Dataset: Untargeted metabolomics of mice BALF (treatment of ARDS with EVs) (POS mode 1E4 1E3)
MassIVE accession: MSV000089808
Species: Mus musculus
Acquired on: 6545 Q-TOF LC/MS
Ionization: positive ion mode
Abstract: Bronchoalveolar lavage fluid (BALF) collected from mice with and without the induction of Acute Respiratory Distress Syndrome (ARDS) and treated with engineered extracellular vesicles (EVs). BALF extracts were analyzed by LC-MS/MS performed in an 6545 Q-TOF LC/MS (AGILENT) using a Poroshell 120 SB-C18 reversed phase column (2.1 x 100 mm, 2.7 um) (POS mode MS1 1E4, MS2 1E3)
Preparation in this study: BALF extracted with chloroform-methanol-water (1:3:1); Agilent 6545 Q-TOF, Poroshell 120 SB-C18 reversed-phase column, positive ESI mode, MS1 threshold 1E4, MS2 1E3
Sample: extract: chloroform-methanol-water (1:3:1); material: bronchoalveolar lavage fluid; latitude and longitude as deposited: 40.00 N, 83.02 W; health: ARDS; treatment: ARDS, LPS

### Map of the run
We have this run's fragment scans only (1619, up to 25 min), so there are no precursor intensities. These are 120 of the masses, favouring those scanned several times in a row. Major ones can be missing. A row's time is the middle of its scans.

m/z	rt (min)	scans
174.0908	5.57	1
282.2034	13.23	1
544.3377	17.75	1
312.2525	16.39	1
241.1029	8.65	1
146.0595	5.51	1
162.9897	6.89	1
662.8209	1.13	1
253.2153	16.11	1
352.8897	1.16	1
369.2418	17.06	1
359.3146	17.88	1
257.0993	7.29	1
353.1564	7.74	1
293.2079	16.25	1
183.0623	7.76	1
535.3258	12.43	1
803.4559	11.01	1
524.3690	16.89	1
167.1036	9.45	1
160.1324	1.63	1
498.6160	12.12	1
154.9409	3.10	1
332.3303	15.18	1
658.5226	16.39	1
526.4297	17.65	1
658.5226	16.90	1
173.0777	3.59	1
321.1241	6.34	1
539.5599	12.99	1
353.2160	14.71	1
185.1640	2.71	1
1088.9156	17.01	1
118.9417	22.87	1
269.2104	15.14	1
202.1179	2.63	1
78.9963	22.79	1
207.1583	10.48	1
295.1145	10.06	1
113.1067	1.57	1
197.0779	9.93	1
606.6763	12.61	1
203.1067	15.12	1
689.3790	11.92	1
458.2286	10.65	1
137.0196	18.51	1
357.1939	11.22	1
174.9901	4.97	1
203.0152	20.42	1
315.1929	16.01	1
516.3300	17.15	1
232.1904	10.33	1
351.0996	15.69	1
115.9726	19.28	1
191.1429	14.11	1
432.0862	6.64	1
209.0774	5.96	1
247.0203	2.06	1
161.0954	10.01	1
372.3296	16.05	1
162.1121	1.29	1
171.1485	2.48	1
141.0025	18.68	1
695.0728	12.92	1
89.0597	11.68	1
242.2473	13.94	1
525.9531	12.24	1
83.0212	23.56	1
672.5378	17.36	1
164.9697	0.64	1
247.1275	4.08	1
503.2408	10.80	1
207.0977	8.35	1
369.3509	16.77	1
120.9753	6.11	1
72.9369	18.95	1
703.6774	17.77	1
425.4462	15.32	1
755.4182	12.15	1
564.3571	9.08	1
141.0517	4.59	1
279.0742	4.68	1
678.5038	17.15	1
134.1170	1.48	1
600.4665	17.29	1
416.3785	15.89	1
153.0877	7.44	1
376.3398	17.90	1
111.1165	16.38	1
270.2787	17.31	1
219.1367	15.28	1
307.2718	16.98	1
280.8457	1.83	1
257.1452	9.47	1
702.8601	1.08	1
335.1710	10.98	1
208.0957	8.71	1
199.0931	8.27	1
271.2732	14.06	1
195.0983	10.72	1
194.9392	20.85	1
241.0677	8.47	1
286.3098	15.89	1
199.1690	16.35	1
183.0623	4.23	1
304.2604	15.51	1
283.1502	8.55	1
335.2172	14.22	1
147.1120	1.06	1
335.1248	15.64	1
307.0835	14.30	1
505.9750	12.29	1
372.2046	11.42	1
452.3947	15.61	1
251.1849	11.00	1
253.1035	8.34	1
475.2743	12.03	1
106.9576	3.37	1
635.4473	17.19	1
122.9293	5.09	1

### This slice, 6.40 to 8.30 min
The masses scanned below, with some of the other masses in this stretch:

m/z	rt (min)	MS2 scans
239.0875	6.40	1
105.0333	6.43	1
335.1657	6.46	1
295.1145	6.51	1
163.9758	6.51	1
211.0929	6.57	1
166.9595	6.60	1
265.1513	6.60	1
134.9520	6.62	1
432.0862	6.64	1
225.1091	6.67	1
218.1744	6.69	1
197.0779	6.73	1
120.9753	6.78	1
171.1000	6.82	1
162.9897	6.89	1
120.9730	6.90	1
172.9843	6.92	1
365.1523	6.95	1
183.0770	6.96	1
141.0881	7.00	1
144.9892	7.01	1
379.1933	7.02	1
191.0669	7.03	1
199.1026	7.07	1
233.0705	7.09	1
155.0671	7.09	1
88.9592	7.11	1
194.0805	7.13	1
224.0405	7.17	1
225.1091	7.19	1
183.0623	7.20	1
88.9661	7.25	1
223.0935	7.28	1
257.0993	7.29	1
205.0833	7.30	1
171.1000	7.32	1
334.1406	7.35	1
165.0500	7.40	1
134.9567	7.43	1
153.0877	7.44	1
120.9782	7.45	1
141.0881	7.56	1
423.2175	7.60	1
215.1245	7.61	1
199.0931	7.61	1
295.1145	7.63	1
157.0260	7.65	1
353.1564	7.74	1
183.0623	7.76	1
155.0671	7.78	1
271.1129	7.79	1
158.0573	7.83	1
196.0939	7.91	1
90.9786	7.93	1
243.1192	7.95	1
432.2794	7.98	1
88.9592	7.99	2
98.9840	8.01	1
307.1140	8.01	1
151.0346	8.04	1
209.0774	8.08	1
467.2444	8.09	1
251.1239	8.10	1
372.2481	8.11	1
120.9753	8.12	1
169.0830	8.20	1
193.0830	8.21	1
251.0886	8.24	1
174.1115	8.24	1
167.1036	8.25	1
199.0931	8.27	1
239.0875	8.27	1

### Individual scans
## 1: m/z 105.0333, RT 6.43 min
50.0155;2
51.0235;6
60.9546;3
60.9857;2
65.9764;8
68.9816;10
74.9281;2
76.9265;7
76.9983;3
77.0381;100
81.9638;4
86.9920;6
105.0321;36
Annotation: The ion is C7H5O+.
Peak formulas, by exact mass: m/z 105.0321 C7H5O+ precursor | m/z 77.0381 C6H5+ loss of CO | m/z 51.0235 C4H3+ loss of C3H2O
Candidates for C7H4O [M+H]+, with the chance of each: hept-2-en-4,6-diynal, C#CC#CC=CC=O (11%) | none of these (89%)

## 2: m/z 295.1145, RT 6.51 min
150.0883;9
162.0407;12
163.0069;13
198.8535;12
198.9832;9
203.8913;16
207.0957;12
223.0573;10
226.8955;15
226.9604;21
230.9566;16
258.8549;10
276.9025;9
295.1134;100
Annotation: Formula: undetermined. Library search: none.

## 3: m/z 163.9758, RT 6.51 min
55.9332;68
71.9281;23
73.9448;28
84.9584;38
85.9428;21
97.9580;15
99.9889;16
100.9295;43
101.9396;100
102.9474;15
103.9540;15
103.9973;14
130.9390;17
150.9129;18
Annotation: Reads as inorganic or metal-containing ion.

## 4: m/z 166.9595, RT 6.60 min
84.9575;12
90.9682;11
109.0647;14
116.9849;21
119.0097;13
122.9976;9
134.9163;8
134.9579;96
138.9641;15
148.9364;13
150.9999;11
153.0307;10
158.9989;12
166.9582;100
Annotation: Precursor loses CO to 138.9641. Formula: undetermined. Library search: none.

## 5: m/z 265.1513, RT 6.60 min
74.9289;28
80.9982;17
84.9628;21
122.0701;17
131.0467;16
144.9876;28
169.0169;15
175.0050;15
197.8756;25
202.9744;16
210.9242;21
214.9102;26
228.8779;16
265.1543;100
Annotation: Tentative composition C14H21N2O3+. This spectrum alone may not be enough to confirm it. Some main peaks are unassigned, so the spectrum may be mixed.

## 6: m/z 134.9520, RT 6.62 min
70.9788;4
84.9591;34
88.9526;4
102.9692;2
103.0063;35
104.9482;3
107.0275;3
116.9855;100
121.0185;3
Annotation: Reads as inorganic or metal-containing ion.

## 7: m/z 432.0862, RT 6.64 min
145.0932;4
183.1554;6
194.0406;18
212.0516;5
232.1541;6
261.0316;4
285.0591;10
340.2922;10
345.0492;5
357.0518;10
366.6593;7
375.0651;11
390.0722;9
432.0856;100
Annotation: Ranked ion formulas (unconfirmed): C18H23ClNO7S+, score 0.10. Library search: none.

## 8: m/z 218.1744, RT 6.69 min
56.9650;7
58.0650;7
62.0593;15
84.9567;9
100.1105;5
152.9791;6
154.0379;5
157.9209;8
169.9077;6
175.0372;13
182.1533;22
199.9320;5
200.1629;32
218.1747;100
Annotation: Ion C11H24NO3+, likely [M+H]+ of C11H23NO3; structure open.
Peak formulas, by exact mass: m/z 218.1747 C11H24NO3+ precursor | m/z 200.1629 C11H22NO2+ loss of H2O | m/z 182.1533 C11H20NO+ loss of 2 H2O | m/z 100.1105 C6H14N+ | m/z 62.0593 C2H8NO+ | m/z 58.0650 C3H8N+

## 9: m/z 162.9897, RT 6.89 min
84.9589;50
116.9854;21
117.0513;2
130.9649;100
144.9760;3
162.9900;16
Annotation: Reads as inorganic or metal-containing ion.

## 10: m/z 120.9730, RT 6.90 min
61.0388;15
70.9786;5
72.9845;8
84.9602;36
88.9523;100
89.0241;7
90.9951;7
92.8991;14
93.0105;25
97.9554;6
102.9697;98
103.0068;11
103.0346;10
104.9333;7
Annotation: Reads as inorganic or metal-containing ion.

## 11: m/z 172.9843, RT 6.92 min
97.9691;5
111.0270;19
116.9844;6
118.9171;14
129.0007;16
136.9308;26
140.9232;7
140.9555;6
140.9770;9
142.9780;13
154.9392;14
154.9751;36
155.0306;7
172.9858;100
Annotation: Reads as inorganic or metal-containing ion. A better scan would help confirm this.

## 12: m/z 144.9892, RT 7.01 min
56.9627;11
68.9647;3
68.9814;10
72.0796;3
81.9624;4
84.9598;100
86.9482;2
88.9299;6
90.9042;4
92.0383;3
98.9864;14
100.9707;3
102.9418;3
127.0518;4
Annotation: Reads as inorganic or metal-containing ion.

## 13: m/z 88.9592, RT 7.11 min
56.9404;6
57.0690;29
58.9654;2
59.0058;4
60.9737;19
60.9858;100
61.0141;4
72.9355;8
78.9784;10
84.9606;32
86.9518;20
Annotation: Reads as inorganic or metal-containing ion.

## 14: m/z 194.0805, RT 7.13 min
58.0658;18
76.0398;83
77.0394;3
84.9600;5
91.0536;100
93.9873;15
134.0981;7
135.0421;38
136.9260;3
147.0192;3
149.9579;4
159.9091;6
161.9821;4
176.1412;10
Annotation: C10H11NO3, seen as [M+H]+; assigned to Phenylacetylglycine, O=C(O)CNC(=O)Cc1ccccc1.
Peak formulas, by exact mass: m/z 135.0421 C8H7O2+ loss of C2H5NO | m/z 91.0536 C7H7+ benzyl/tropylium | m/z 76.0398 C2H6NO2+ | m/z 58.0658 C3H8N+
Candidates for C10H11NO3 [M+H]+, with the chance of each: Phenylacetylglycine, O=C(O)CNC(=O)Cc1ccccc1 (90%) | none of these (10%)

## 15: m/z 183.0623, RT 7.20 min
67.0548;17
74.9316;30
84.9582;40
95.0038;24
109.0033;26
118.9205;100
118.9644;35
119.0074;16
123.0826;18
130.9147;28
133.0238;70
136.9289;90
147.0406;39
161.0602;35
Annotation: Precursor loses 2 H2O to 147.0406. Formula: undetermined. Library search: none.

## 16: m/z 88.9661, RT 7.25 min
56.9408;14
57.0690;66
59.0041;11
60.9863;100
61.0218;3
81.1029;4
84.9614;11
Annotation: Reads as inorganic or metal-containing ion.

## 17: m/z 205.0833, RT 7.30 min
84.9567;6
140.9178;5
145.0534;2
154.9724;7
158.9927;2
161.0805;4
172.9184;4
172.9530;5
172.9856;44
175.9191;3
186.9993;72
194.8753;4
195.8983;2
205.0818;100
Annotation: Reads as inorganic or metal-containing ion. A better scan would help confirm this.

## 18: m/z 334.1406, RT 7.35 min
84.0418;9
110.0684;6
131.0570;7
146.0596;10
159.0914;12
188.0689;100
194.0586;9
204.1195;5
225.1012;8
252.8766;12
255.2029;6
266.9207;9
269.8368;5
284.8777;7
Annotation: Formula: undetermined. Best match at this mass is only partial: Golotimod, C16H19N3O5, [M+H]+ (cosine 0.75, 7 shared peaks).

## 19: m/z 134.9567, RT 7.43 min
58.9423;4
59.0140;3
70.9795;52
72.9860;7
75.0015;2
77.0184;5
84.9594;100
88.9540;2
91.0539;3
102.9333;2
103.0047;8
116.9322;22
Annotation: Reads as inorganic or metal-containing ion.

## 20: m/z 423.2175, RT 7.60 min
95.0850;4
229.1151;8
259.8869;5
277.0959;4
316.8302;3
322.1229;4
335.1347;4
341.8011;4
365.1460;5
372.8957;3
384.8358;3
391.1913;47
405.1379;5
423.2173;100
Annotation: Precursor loses CH4O to 391.1913. Formula: undetermined. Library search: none.

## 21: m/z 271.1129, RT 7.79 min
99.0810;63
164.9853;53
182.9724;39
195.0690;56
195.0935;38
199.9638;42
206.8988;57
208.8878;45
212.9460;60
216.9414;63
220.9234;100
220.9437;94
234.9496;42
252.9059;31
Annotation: Formula: undetermined. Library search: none.

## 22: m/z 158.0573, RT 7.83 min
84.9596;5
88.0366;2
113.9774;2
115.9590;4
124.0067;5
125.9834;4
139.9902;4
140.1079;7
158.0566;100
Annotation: Tentative composition C8H9NNaO+. This ion alone may not settle the call.

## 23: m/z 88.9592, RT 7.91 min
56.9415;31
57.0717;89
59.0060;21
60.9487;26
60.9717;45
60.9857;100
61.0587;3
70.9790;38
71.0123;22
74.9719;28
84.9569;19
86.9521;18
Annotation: Reads as inorganic or metal-containing ion.

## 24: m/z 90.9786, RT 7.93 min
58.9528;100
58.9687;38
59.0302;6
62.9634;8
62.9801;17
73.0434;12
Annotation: Reads as salt cluster ion.

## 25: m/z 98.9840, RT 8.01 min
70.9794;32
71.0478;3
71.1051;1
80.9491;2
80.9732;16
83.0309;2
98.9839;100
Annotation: Reads as inorganic or metal-containing ion.

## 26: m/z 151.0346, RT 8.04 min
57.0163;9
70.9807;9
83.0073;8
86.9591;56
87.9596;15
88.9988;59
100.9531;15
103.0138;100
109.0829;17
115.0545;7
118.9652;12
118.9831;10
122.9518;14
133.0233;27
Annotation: Precursor loses H2O to 133.0233. Formula: undetermined. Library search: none.

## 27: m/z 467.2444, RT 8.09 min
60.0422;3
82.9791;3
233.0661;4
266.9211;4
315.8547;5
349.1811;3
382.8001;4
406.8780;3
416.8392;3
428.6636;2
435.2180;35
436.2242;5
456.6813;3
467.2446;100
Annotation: Tentative composition C19H40NaO11+. This ion alone may not settle the call.
Peak formulas, by exact mass: m/z 467.2446 C19H40NaO11+ precursor | m/z 435.2180 C18H36NaO10+ loss of CH4O

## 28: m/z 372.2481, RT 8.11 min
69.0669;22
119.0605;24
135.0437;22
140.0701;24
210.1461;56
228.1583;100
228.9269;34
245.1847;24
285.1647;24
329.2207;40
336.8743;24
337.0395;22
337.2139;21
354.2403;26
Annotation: Tentative composition C18H34N3O5+.

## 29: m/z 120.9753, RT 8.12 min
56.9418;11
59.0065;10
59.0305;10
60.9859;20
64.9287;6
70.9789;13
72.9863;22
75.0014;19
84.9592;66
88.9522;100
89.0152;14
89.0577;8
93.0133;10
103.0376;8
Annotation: Reads as inorganic or metal-containing ion. A better scan would help confirm this.

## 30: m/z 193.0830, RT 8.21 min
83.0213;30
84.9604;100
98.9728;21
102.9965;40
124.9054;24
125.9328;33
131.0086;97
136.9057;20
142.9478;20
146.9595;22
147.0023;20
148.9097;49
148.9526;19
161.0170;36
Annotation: Formula: undetermined. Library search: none.

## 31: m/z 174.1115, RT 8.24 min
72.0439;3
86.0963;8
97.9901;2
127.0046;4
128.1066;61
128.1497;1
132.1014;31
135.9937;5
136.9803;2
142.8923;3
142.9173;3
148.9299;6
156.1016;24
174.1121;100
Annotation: Ion C8H16NO3+, likely [M+H]+ of C8H15NO3; structure open. A better scan would help confirm this.
Peak formulas, by exact mass: m/z 174.1121 C8H16NO3+ precursor | m/z 156.1016 C8H14NO2+ loss of H2O | m/z 132.1014 C6H14NO2+ loss of C2H2O | m/z 128.1066 C7H14NO+ loss of CH2O2 | m/z 86.0963 C5H12N+ loss of C3H4O3 | m/z 72.0439 C3H6NO+
Candidates for C8H15NO3 [M+H]+, with the chance of each: N-Acetyl-allo-isoleucine, CCC(C)C(NC(C)=O)C(=O)O (20%) | N-acetyl-d-norleucine, CCCCC(NC(C)=O)C(=O)O (8%) | N-acetyl-l-leucine, CC(=O)NC(CC(C)C)C(=O)O (7%) | none of these (65%)

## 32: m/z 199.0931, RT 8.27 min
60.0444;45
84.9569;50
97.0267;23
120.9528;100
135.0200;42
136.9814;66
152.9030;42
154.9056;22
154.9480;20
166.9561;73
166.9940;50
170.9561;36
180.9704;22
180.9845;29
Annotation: Formula: undetermined. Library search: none.

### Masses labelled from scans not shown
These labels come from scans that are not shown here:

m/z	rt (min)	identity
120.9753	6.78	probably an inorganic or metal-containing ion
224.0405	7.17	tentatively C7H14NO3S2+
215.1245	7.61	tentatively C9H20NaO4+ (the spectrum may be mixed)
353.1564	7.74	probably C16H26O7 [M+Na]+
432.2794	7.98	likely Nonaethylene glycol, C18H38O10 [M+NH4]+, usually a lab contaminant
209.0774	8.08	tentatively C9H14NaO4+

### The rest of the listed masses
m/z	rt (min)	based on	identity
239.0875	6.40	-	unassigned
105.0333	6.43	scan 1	C7H5O+
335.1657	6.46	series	likely a PEG-type polymer or detergent, in a series 44.026 Da apart in neutral mass
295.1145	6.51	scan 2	unassigned
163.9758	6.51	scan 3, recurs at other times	probably an inorganic or metal-containing ion (perhaps background, or a peak's tail)
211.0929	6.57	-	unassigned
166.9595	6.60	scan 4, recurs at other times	unassigned (perhaps background, or a peak's tail)
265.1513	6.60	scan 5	tentatively C14H21N2O3+ (the spectrum may be mixed)
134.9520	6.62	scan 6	probably an inorganic or metal-containing ion
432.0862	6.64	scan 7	unassigned
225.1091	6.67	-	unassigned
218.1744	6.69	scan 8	probably C11H23NO3 [M+H]+
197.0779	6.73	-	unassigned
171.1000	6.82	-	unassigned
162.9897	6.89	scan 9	probably an inorganic or metal-containing ion
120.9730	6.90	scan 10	probably an inorganic or metal-containing ion
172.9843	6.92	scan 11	probably an inorganic or metal-containing ion
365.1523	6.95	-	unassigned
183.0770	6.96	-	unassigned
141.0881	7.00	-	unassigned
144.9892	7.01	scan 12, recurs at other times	probably an inorganic or metal-containing ion (perhaps background, or a peak's tail)
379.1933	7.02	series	likely a PEG-type polymer or detergent, in a series 44.026 Da apart in neutral mass
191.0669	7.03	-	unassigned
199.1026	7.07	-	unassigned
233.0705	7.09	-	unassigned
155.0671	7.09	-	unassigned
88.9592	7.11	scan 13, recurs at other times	probably an inorganic or metal-containing ion (perhaps background, or a peak's tail)
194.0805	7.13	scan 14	Phenylacetylglycine, C10H11NO3 [M+H]+
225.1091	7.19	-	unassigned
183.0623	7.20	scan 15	unassigned
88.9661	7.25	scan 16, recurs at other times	probably an inorganic or metal-containing ion (perhaps background, or a peak's tail)
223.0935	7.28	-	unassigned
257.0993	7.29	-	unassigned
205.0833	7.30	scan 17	probably an inorganic or metal-containing ion
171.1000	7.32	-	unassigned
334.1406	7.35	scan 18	unassigned
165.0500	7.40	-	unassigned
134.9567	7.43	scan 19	probably an inorganic or metal-containing ion
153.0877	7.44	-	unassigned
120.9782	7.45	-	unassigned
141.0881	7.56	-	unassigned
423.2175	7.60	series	likely a PEG-type polymer or detergent, in a series 44.026 Da apart in neutral mass
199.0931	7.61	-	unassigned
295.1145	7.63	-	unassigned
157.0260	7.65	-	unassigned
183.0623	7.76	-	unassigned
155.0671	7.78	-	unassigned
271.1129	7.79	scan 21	unassigned
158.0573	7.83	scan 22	tentatively C8H9NNaO+
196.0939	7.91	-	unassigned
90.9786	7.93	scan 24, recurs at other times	probably a salt cluster ion (perhaps background, or a peak's tail)
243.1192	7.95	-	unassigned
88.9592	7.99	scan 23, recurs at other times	probably an inorganic or metal-containing ion (perhaps background, or a peak's tail)
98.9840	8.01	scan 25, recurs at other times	probably an inorganic or metal-containing ion (perhaps background, or a peak's tail)
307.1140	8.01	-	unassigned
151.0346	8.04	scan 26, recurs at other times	unassigned (perhaps background, or a peak's tail)
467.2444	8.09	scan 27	tentatively C19H40NaO11+, in a PEG-type series, so probably a contaminant
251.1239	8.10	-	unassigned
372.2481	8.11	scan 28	tentatively C18H34N3O5+
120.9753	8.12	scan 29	probably an inorganic or metal-containing ion
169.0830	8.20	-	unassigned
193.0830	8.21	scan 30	unassigned
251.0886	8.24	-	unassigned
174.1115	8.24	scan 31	probably C8H15NO3 [M+H]+
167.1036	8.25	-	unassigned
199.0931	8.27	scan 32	unassigned
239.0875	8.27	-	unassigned